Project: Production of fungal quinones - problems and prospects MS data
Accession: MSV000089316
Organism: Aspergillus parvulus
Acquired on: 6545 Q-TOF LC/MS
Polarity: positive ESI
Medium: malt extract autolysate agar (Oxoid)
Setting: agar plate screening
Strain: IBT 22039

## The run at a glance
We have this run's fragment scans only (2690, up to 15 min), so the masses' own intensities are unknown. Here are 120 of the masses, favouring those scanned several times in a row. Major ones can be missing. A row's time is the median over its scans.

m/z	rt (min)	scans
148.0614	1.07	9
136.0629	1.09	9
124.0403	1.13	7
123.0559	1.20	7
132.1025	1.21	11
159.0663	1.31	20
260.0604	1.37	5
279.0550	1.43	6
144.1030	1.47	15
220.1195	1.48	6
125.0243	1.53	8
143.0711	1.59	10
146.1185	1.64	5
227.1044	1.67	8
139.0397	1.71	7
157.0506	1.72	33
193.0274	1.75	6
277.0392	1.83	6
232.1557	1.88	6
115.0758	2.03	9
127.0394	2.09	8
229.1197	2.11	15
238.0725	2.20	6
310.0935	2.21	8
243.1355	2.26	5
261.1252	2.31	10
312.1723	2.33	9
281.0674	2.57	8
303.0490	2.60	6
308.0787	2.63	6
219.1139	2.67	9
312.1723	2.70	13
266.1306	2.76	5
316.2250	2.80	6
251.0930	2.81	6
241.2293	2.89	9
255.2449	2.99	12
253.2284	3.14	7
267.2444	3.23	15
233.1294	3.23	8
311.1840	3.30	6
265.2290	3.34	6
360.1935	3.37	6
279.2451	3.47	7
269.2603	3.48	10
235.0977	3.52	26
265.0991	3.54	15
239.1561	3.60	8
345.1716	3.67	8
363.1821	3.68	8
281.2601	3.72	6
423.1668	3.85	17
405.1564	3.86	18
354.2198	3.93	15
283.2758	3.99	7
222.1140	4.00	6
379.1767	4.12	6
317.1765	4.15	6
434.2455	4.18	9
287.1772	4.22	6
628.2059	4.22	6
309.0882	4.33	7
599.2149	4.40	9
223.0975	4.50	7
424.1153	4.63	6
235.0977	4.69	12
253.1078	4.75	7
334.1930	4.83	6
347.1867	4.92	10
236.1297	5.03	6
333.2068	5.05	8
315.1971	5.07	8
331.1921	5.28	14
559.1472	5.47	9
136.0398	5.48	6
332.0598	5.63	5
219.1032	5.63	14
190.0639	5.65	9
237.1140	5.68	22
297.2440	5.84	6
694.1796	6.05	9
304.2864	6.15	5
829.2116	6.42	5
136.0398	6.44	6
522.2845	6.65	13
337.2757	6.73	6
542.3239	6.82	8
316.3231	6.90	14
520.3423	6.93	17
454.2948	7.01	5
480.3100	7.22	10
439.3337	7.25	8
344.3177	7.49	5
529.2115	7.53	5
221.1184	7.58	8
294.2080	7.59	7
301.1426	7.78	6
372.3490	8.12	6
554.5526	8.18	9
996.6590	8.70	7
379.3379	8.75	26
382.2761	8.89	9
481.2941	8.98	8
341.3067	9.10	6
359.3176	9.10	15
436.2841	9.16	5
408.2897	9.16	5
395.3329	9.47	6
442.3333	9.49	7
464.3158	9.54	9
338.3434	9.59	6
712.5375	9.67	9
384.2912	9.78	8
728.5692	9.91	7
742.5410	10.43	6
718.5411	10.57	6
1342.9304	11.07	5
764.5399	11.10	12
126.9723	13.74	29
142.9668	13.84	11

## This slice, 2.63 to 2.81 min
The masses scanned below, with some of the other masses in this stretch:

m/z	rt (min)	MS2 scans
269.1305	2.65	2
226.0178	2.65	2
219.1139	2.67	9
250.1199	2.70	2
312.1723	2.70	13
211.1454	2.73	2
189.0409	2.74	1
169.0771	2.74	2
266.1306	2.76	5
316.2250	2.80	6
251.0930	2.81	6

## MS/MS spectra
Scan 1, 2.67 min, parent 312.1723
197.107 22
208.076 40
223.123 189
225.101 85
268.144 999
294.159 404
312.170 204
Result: The ion is C18H22N3O2+.

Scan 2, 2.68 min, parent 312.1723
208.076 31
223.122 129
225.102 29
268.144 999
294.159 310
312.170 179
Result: The ion is C18H22N3O2+.

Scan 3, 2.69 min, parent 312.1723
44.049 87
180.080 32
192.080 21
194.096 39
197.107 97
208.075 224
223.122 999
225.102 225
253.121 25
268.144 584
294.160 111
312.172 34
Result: The ion is C18H22N3O2+. Estimated probability 1.00. Class: Ergoline and derivatives.
Peak formulas, by exact mass:
  44.049: C2H6N+
  197.107: C13H13N2+
  208.075: C14H10NO+
  223.122: C15H15N2+ (loss of C3H7NO2)
  225.102: C14H13N2O+ (loss of C4H9NO)
  294.160: C18H20N3O+ (loss of H2O)
  312.172: precursor

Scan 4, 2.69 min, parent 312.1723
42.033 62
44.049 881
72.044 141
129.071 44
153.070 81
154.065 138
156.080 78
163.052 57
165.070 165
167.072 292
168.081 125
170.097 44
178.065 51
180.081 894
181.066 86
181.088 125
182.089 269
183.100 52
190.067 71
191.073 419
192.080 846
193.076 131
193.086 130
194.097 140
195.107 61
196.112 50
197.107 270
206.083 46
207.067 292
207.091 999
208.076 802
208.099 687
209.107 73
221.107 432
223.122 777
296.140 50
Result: The ion is C18H22N3O2+. Estimated probability 1.00. Class: Ergoline and derivatives.
Peak formulas, by exact mass:
  42.033: C2H4N+
  44.049: C2H6N+
  72.044: C3H6NO+
  153.070: C12H9+
  156.080: C11H10N+
  163.052: C13H7+
  165.070: C13H9+
  167.072: C12H9N+•
  168.081: C12H10N+
  178.065: C13H8N+
  180.081: C13H10N+
  181.088: C13H11N+•
  191.073: C14H9N+•
  192.080: C14H10N+
  197.107: C13H13N2+
  207.067: C14H9NO+•
  207.091: C14H11N2+
  208.099: C14H12N2+•
  209.107: C14H13N2+
  221.107: C15H13N2+ (loss of C3H9NO2)
  223.122: C15H15N2+ (loss of C3H7NO2)

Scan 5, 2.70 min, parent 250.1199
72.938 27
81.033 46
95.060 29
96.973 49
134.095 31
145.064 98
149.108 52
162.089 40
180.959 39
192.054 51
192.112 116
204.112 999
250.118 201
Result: Ion C12H16N3O3+, likely [M+H]+ of C12H15N3O3; structure open. Estimated probability 0.87.
Peak formulas, by exact mass:
  81.033: C5H5O+
  145.064: C10H9O+
  192.112: C10H14N3O+ (loss of C2H2O2)
  204.112: C11H14N3O+ (loss of CH2O2)
  250.118: precursor

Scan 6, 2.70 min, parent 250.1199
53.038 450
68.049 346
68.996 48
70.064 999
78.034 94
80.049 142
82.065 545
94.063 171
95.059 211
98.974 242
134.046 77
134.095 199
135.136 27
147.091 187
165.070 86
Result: Best ion formula, uncertain: C12H16N3O3+. Estimated probability 0.69.
Peak formulas, by exact mass:
  53.038: C4H5+
  68.049: C4H6N+
  68.996: C3HO2+
  70.064: C4H8N+
  78.034: C5H4N+
  80.049: C5H6N+
  82.065: C5H8N+
  94.063: C6H8N+
  95.059: C5H7N2+
  134.095: C9H12N+
  147.091: C9H11N2+

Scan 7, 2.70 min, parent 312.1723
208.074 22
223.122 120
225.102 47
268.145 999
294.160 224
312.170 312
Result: The ion is C18H22N3O2+.

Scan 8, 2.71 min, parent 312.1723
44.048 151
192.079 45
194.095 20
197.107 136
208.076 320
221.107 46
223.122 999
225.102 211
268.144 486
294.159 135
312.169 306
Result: The ion is C18H22N3O2+. Estimated probability 1.00.
Peak formulas, by exact mass:
  44.048: C2H6N+
  192.079: C14H10N+
  197.107: C13H13N2+
  208.076: C14H10NO+
  221.107: C15H13N2+ (loss of C3H9NO2)
  223.122: C15H15N2+ (loss of C3H7NO2)
  225.102: C14H13N2O+ (loss of C4H9NO)
  294.159: C18H20N3O+ (loss of H2O)
  312.169: precursor

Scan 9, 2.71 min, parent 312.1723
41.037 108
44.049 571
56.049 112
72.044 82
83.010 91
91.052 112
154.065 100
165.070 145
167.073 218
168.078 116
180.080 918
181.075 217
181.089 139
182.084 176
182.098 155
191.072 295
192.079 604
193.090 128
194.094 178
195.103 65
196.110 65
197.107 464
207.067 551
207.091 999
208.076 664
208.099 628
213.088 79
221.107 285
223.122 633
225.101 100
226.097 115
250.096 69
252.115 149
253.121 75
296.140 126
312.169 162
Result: The ion is C18H22N3O2+. Estimated probability 1.00.
Peak formulas, by exact mass:
  44.049: C2H6N+
  56.049: C3H6N+
  72.044: C3H6NO+
  154.065: C11H8N+
  180.080: C13H10N+
  181.075: C12H9N2+
  181.089: C13H11N+•
  191.072: C14H9N+•
  192.079: C14H10N+
  194.094: C14H12N+
  196.110: C14H14N+
  197.107: C13H13N2+
  207.067: C14H9NO+•
  207.091: C14H11N2+
  208.076: C14H10NO+
  208.099: C14H12N2+•
  221.107: C15H13N2+ (loss of C3H9NO2)
  223.122: C15H15N2+ (loss of C3H7NO2)
  225.101: C14H13N2O+ (loss of C4H9NO)
  226.097: C13H12N3O+ (loss of C5H10O)
  250.096: C15H12N3O+
  253.121: C17H17O2+ (loss of CH5N3)
  312.169: precursor

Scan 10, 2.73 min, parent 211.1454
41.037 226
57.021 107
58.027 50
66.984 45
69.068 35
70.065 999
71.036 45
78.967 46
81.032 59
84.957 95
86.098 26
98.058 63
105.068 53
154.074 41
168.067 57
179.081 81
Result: [M+H]+ of C11H18N2O2; probably Cyclo(proline-leucine), CC(C)CC1NC(=O)C2CCCN2C1=O or a near isomer. Estimated probability 0.83. Class: Carboxylic acids and derivatives.
Peak formulas, by exact mass:
  58.027: C2H4NO+
  70.065: C4H8N+
  105.068: C8H9+

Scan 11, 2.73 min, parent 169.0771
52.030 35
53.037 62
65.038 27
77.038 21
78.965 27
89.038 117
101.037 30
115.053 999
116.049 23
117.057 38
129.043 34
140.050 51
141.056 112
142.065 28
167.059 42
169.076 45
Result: [M+H]+ of Norharman (C11H8N2); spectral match. c1ccc2c(c1)[nH]c1cnccc12.
Peak formulas, by exact mass:
  65.038: C5H5+
  89.038: C7H5+ (loss of C4H4N2)
  115.053: C9H7+ (loss of C2H2N2)
  116.049: C8H6N+ (loss of C3H3N)
  141.056: C10H7N+•
  142.065: C10H8N+ (loss of HCN)
  169.076: precursor

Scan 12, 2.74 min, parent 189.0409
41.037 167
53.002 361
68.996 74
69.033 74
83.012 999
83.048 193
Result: Best ion formula, uncertain: C7H9O6+. Estimated probability 0.55.
Structure candidates for C7H8O6 [M+H]+, most likely first:
  3-(methoxycarbonyl)pent-2-enedioic acid, COC(=O)C(=CC(=O)O)CC(=O)O: 33%
  3-acetyloxypent-2-enedioic acid, CC(=O)OC(=CC(=O)O)CC(=O)O: 4%
  not listed: 63%
Peak formulas, by exact mass:
  53.002: C3HO+
  68.996: C3HO2+
  69.033: C4H5O+
  83.012: C4H3O2+
  83.048: C5H7O+

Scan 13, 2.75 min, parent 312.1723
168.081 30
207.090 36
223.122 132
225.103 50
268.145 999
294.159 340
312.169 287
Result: The ion is C18H22N3O2+.

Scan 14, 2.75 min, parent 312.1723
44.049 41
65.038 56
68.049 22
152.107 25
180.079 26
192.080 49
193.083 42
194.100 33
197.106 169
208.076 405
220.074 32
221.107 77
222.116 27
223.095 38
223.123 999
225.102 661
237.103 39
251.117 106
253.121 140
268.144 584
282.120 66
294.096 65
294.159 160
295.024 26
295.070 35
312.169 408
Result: The ion is C18H22N3O2+. Estimated probability 1.00.
Peak formulas, by exact mass:
  44.049: C2H6N+
  65.038: C5H5+
  192.080: C14H10N+
  197.106: C13H13N2+
  208.076: C14H10NO+
  221.107: C15H13N2+ (loss of C3H9NO2)
  225.102: C14H13N2O+ (loss of C4H9NO)
  251.117: C16H15N2O+ (loss of C2H7NO)
  253.121: C17H17O2+ (loss of CH5N3)
  282.120: C16H16N3O2+ (loss of C2H6)
  294.159: C18H20N3O+ (loss of H2O)
  312.169: precursor

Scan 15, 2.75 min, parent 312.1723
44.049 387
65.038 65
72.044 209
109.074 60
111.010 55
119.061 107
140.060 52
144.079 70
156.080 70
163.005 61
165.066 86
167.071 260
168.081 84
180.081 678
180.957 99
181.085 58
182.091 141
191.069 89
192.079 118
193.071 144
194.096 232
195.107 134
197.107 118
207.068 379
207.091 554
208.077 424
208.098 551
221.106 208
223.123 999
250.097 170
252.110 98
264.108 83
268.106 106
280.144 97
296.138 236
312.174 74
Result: The ion is C18H22N3O2+. Estimated probability 1.00.
Peak formulas, by exact mass:
  44.049: C2H6N+
  65.038: C5H5+
  72.044: C3H6NO+
  109.074: C6H9N2+
  119.061: C7H7N2+
  156.080: C11H10N+
  182.091: C8H12N3O2+
  192.079: C14H10N+
  194.096: C14H12N+
  197.107: C13H13N2+
  207.068: C14H9NO+•
  207.091: C14H11N2+
  208.098: C14H12N2+•
  221.106: C15H13N2+ (loss of C3H9NO2)
  223.123: C15H15N2+ (loss of C3H7NO2)
  250.097: C15H12N3O+
  252.110: C15H14N3O+ (loss of C3H8O)
  268.106: C15H14N3O2+ (loss of C3H8)
  280.144: C17H18N3O+ (loss of CH4O)
  296.138: C17H18N3O2+ (loss of CH4)

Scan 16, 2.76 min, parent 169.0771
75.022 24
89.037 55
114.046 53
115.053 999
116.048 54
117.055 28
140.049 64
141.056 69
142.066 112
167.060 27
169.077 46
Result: [M+H]+ of C11H8N2; best candidate, uncertain: Norharman, c1ccc2c(c1)[nH]c1cnccc12. Estimated probability 0.58.
Structure candidates for C11H8N2 [M+H]+, most likely first:
  Norharman, c1ccc2c(c1)[nH]c1cnccc12: 58%
  5-Carboline, c1ccc2c(c1)[nH]c1ccncc12: 5%
  not listed: 37%
Peak formulas, by exact mass:
  89.037: C7H5+ (loss of C4H4N2)
  115.053: C9H7+ (loss of C2H2N2)
  116.048: C8H6N+ (loss of C3H3N)
  140.049: C10H6N+ (loss of CH3N)
  169.077: precursor

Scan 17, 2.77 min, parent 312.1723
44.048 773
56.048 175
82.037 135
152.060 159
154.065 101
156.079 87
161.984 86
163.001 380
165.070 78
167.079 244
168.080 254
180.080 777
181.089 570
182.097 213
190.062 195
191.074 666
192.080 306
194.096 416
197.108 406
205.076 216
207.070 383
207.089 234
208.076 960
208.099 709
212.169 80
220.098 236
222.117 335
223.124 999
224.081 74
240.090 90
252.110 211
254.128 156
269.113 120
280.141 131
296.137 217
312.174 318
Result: The ion is C18H22N3O2+. Estimated probability 1.00.
Peak formulas, by exact mass:
  44.048: C2H6N+
  152.060: C12H8+•
  154.065: C11H8N+
  156.079: C11H10N+
  165.070: C13H9+
  167.079: C8H11N2O2+
  168.080: C12H10N+
  180.080: C13H10N+
  192.080: C14H10N+
  194.096: C14H12N+
  207.089: C14H11N2+
  208.076: C14H10NO+
  208.099: C14H12N2+•
  220.098: C15H12N2+•
  224.081: C13H10N3O+ (loss of C5H12O)
  252.110: C15H14N3O+ (loss of C3H8O)
  254.128: C15H16N3O+ (loss of C3H6O)
  269.113: C15H15N3O2+•
  296.137: C17H18N3O2+ (loss of CH4)

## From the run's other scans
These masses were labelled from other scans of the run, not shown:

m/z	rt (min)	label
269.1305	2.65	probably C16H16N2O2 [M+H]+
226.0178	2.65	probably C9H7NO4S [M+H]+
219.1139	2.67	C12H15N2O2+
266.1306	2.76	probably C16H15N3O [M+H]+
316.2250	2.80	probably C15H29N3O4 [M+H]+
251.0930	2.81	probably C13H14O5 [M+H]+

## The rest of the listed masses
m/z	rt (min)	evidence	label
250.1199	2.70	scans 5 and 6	probably C12H15N3O3 [M+H]+
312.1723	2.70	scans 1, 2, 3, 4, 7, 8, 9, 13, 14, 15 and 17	probably C18H22N3O2+
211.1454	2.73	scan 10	likely Cyclo(proline-leucine) or an isomer, C11H18N2O2 [M+H]+
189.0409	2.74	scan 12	tentatively C7H9O6+
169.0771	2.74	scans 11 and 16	putatively Norharman, C11H8N2 [M+H]+